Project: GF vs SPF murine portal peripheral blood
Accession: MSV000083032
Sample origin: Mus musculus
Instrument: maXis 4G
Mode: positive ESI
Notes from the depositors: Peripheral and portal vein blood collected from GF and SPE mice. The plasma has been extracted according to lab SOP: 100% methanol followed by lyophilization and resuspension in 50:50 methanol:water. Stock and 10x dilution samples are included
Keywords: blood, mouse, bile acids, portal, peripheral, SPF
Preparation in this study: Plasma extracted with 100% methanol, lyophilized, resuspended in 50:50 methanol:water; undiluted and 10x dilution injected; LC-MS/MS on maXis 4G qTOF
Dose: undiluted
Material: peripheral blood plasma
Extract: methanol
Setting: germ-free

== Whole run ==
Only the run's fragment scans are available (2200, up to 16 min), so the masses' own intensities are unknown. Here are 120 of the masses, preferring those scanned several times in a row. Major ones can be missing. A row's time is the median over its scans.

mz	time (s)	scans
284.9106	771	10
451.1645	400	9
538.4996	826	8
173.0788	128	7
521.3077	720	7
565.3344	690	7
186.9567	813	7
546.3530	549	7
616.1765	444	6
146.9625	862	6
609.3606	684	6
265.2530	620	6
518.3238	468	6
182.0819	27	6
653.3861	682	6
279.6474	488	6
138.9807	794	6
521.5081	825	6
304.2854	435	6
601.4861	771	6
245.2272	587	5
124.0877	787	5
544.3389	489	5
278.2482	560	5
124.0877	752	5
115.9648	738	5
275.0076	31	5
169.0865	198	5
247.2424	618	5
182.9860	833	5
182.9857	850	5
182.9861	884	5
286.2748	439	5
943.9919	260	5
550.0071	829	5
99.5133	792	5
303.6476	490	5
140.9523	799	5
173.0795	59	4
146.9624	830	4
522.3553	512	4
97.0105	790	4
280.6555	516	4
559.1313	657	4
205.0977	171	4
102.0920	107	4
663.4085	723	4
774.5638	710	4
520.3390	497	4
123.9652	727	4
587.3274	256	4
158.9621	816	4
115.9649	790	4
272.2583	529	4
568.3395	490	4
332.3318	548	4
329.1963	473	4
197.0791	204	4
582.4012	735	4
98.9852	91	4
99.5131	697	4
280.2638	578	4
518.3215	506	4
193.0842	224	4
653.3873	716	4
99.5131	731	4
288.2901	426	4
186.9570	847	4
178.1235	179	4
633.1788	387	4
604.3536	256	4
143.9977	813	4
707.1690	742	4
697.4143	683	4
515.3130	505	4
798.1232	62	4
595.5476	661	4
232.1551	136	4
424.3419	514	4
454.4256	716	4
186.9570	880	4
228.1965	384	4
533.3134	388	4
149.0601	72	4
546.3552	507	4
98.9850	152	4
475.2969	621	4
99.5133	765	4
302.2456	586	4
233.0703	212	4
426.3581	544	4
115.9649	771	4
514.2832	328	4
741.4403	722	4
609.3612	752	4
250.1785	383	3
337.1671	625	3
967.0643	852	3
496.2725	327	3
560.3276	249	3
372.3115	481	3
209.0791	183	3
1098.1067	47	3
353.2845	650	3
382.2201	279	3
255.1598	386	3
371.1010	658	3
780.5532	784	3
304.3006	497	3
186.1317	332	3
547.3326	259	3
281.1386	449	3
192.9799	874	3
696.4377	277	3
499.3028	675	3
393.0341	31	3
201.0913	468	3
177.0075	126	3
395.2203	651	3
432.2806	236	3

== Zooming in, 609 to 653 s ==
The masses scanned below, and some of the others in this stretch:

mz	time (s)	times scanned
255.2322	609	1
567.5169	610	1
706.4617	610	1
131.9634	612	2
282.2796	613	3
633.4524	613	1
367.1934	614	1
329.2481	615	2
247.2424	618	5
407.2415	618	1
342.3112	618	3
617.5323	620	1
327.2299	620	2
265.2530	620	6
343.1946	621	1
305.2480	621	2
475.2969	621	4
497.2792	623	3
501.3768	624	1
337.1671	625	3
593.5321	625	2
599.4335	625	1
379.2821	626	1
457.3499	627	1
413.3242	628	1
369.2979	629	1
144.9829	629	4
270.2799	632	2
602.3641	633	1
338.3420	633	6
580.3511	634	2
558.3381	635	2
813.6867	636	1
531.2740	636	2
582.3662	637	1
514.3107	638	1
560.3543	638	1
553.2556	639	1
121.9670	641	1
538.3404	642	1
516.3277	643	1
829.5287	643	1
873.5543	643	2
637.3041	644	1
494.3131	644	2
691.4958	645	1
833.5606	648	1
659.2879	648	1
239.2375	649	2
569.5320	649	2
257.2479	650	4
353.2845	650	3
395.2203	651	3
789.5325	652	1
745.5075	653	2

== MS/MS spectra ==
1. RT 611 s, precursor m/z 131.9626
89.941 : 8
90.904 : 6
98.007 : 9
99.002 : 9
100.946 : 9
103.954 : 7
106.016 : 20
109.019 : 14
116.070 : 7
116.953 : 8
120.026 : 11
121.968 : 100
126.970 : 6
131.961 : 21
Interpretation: Reads as inorganic or metal-containing ion. This scan alone may not settle the call. Confidence 0.70.

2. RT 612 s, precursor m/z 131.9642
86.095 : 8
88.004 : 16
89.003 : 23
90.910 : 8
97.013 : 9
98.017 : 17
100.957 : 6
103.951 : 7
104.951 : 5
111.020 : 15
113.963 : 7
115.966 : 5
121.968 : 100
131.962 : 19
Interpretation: Reads as inorganic or metal-containing ion. This scan alone may not settle the call. Confidence 0.69.

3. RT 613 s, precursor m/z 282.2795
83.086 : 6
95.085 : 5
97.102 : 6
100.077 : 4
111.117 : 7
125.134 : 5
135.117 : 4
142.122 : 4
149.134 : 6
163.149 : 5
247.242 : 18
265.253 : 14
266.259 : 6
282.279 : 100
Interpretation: The ion is C18H36NO+. Confidence 1.00.
Peak assignments: 83.086: C6H11+; 95.085: C7H11+; 97.102: C7H13+; 100.077: C5H10NO+; 111.117: C8H15+; 135.117: C10H15+; 149.134: C11H17+; 247.242: C18H31+; 265.253: C18H33O+; 282.279: C18H36NO+ (precursor)

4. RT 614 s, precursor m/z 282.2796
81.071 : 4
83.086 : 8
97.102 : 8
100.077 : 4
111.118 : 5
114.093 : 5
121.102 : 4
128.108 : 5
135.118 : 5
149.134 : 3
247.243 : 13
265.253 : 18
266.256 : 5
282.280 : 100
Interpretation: The ion is C18H36NO+. Confidence 1.00.
Peak assignments: 81.071: C6H9+; 83.086: C6H11+; 97.102: C7H13+; 100.077: C5H10NO+; 111.118: C8H15+; 114.093: C6H12NO+; 121.102: C9H13+; 128.108: C7H14NO+; 135.118: C10H15+; 149.134: C11H17+; 247.243: C18H31+; 265.253: C18H33O+; 282.280: C18H36NO+ (precursor)

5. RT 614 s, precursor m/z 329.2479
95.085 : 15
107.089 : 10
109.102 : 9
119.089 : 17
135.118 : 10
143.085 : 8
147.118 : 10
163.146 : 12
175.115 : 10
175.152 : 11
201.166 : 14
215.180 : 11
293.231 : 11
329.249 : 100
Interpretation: The ion is C22H33O2+.

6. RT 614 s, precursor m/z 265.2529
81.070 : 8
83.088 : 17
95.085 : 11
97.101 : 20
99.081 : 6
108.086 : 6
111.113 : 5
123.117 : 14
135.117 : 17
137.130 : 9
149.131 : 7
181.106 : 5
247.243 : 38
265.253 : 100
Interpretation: The ion is C18H33O+. Confidence 1.00.
Peak assignments: 81.070: C6H9+; 97.101: C7H13+; 99.081: C6H11O+; 123.117: C9H15+; 135.117: C10H15+; 247.243: C18H31+; 265.253: C18H33O+ (precursor)

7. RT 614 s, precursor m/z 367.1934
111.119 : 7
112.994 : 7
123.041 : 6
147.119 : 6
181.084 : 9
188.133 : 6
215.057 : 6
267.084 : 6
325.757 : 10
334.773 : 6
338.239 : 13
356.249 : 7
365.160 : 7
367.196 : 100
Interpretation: No formula scored well. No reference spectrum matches.

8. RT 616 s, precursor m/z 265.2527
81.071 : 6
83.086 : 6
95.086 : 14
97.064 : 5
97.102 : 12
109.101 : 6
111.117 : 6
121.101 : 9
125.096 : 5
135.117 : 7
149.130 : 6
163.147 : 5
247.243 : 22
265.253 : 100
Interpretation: The ion is C18H33O+. Confidence 1.00. Likely class: Fatty Acyls.
Peak assignments: 81.071: C6H9+; 83.086: C6H11+; 95.086: C7H11+; 97.064: C6H9O+; 97.102: C7H13+; 109.101: C8H13+; 111.117: C8H15+; 121.101: C9H13+; 125.096: C8H13O+; 135.117: C10H15+; 247.243: C18H31+; 265.253: C18H33O+ (precursor)

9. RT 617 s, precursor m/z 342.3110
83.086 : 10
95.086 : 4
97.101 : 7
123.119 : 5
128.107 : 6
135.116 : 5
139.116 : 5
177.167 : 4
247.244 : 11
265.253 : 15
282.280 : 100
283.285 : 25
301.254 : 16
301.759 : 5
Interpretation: Fragments with one fitting formula: 97.101 C7H13+, 83.086 C6H11+. Candidate ion formulas, none certain: C19H40N3O2+, score 0.25. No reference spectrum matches.

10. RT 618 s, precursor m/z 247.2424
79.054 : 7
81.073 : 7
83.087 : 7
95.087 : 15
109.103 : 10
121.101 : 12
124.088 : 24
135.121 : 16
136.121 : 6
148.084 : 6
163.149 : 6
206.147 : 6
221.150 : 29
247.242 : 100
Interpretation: Tentative composition C18H31+. Possibly formed in the source.

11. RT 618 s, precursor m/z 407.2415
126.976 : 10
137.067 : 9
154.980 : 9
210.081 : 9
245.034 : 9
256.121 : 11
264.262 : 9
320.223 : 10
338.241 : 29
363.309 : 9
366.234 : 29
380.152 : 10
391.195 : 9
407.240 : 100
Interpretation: Tentative composition C21H36NaO6+. This ion alone may not settle the call.

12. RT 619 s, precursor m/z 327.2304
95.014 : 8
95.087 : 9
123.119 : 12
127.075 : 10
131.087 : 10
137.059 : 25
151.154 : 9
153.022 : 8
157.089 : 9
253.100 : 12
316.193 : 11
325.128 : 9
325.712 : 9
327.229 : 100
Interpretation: Fragments with one fitting formula: 131.087 C10H11+, 95.087 C7H11+, 95.014 C5H3O2+. No formula scored well. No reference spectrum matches.

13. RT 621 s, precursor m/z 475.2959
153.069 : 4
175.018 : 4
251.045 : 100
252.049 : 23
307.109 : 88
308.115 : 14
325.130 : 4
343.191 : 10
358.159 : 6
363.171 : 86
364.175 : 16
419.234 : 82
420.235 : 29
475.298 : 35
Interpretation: The ion is C28H44O4P+. This scan alone may not settle the call.

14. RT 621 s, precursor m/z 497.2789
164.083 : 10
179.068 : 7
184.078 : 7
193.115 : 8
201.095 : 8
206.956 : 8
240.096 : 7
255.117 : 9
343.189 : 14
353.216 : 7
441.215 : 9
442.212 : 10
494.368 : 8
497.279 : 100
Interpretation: Tentative composition C28H43NaO4P+. This ion alone may not settle the call.

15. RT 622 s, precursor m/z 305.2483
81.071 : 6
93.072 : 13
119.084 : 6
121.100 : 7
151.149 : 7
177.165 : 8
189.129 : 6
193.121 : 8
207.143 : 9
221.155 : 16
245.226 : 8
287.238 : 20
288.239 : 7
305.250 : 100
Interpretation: Tentatively the lipid FA 20:4 (C20H32O2, [M+H]+).

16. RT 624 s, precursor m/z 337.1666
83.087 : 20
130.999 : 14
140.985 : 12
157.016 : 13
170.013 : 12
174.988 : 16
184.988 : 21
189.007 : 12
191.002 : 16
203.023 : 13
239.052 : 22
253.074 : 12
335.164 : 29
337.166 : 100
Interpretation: Fragments with one fitting formula: 83.087 C6H11+. No formula scored well. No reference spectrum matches.

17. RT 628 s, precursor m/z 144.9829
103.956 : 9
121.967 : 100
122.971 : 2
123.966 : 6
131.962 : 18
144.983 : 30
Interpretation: Tentative composition C5H2N2NaS+. This spectrum alone may not be enough to confirm it. Much of the strong signal is not assigned to this ion.

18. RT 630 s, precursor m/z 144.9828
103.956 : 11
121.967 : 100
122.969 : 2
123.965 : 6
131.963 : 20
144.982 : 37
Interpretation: Tentative composition C5H2N2NaS+. This spectrum alone may not be enough to confirm it. Much of the strong signal is not assigned to this ion.

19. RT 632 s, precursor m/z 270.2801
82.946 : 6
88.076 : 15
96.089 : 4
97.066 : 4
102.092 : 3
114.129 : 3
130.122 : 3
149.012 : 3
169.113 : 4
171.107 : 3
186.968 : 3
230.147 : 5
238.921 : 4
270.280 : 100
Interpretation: Tentative composition C17H36NO+.

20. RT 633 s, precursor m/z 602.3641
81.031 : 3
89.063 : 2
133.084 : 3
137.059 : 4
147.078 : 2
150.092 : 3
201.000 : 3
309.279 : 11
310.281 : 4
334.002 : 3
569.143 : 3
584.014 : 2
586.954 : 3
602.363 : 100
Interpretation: No formula scored well. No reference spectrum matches.

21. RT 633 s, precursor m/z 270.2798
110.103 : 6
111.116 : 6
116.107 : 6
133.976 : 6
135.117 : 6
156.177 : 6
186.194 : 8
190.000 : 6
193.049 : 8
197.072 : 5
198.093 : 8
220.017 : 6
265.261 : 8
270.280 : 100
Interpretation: Tentative composition C17H36NO+. This scan alone may not settle the call.

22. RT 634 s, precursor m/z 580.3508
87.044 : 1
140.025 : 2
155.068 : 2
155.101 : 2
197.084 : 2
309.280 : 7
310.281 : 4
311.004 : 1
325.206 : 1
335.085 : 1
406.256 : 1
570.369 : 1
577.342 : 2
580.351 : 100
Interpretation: Fragments with one fitting formula: 87.044 C4H7O2+. No formula scored well. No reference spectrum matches.

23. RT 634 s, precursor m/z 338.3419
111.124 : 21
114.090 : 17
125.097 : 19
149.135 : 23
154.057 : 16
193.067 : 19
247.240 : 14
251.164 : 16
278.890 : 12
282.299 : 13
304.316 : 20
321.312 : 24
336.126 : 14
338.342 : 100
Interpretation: The ion is C22H44NO+. This scan alone may not settle the call.

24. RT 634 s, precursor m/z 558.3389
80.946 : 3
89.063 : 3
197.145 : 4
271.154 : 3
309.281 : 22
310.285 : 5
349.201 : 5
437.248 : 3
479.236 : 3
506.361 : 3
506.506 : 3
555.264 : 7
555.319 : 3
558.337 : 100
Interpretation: No formula scored well. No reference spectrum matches.

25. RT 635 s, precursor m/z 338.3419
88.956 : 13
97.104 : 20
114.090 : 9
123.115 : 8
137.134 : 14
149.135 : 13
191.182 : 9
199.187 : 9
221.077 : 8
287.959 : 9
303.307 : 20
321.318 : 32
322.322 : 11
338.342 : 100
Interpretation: The ion is C22H44NO+.

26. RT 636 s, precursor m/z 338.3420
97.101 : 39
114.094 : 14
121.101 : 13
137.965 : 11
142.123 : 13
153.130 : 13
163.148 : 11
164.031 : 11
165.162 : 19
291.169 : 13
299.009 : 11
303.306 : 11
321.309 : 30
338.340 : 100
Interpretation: Precursor loses H2O + NH3 to 303.306. Fragments with one fitting formula: 121.101 C9H13+, 97.101 C7H13+. No formula scored well. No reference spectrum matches.

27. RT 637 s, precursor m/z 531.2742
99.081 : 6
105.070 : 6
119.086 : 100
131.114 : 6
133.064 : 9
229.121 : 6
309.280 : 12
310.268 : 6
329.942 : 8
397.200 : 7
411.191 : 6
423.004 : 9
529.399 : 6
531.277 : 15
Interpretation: Fragments with one fitting formula: 119.086 C9H11+, 105.070 C8H9+. No formula scored well. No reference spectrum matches.

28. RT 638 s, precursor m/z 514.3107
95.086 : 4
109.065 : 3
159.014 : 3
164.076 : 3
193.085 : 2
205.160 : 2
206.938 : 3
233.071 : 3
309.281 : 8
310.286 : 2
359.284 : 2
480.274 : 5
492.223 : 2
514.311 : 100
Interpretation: Fragments with one fitting formula: 95.086 C7H11+. No formula scored well. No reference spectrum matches.

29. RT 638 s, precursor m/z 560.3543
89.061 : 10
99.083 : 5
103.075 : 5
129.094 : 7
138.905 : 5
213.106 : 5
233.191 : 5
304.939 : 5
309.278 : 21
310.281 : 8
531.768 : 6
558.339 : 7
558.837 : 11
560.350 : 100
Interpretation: Fragments with one fitting formula: 89.061 C4H9O2+. No formula scored well. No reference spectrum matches.

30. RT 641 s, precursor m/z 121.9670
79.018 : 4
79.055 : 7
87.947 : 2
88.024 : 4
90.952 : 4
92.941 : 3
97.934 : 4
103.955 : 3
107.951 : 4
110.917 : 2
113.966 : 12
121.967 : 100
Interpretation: Reads as inorganic or metal-containing ion. Confidence 0.65.

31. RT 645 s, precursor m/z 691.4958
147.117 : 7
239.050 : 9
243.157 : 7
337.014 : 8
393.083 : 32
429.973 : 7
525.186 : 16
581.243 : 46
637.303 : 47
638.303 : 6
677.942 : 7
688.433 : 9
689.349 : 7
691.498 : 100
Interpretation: No formula scored well. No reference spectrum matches.

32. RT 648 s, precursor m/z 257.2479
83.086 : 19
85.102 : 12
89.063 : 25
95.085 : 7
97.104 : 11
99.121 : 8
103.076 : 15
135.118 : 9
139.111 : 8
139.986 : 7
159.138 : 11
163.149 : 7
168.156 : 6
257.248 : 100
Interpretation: The ion is C16H33O2+.

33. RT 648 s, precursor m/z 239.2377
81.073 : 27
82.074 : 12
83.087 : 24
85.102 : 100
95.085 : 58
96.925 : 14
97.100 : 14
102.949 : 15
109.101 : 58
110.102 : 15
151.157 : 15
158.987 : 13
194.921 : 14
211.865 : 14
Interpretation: Ion C16H31O+, likely [M+H]+ of C16H30O; structure open. Confidence 0.82.
Peak assignments: 83.087: C6H11+; 85.102: C6H13+; 95.085: C7H11+; 109.101: C8H13+

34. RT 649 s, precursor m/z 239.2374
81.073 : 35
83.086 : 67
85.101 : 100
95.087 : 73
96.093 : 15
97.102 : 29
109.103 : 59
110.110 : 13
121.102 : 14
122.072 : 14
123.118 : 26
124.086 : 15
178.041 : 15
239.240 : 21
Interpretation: Ion C16H31O+, likely [M+H-H2O]+ of C16H32O2; structure open. Confidence 0.85. Likely class: Fatty Acyls. This scan alone may not settle the call.
Candidates for C16H32O2 [M+H-H2O]+, with the chance of each: Palmitic acid, CCCCCCCCCCCCCCCC(=O)O (42%); 2,3-dimethyltetradecanoic acid, CCCCCCCCCCCC(C)C(C)C(=O)O (3%); not listed (55%)
Peak assignments: 83.086: C6H11+; 85.101: C6H13+; 97.102: C7H13+; 109.103: C8H13+; 121.102: C9H13+; 123.118: C9H15+; 239.240: C16H31O+ (precursor)

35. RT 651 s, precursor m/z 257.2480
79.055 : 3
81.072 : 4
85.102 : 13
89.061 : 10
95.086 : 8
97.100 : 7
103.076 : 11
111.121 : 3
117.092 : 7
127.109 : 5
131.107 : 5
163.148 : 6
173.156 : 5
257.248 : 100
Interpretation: The ion is C16H33O2+.

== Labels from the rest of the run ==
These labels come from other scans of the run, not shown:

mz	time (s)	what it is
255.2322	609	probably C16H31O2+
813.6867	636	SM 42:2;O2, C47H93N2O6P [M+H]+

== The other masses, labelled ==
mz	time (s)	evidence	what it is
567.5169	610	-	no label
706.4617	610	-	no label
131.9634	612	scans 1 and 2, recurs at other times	probably an inorganic or metal-containing ion (perhaps background, or a peak's tail)
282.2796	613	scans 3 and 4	C18H36NO+
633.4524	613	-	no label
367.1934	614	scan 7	no label
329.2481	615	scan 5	probably C22H33O2+
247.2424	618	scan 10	tentatively C18H31+
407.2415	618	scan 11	tentatively C21H36NaO6+
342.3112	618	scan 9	no label
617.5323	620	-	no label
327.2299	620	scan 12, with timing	probably [M+Na]+ of the molecule that gives 305.2480 (tentatively FA 20:4)
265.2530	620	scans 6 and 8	C18H33O+
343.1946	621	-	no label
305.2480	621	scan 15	tentatively FA 20:4, C20H32O2 [M+H]+
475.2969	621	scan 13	probably C28H44O4P+
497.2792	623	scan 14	tentatively C28H43NaO4P+
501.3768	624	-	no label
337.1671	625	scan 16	no label
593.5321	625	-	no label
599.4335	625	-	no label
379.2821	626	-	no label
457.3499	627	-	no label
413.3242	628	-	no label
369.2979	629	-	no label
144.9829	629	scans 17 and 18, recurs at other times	tentatively C5H2N2NaS+ (the spectrum may be mixed) (perhaps background, or a peak's tail)
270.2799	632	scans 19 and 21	tentatively C17H36NO+
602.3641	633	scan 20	no label
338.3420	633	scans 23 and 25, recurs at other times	probably C22H44NO+ (perhaps background, or a peak's tail)
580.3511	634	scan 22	no label
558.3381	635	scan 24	no label
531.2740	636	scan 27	no label
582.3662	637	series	likely an ethoxylated polymer, in a series 44.026 Da apart in neutral mass
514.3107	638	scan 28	no label
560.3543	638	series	likely an ethoxylated polymer, in a series 44.026 Da apart in neutral mass
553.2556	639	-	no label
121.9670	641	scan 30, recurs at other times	probably an inorganic or metal-containing ion (perhaps background, or a peak's tail)
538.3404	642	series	likely an ethoxylated polymer, in a series 44.026 Da apart in neutral mass
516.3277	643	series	likely an ethoxylated polymer, in a series 44.026 Da apart in neutral mass
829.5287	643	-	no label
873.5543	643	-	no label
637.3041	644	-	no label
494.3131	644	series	likely an ethoxylated polymer, in a series 44.026 Da apart in neutral mass
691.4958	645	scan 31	no label
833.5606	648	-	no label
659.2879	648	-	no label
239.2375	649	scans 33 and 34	probably C16H30O [M+H]+
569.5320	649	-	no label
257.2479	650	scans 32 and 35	probably C16H33O2+
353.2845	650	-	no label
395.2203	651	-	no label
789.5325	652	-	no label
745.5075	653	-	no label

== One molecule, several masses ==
- At 621 s, 2 masses probably come from one molecule, tentatively FA 20:4 (C20H32O2): 305.2480 [M+H]+ and 327.2299 [M+Na]+.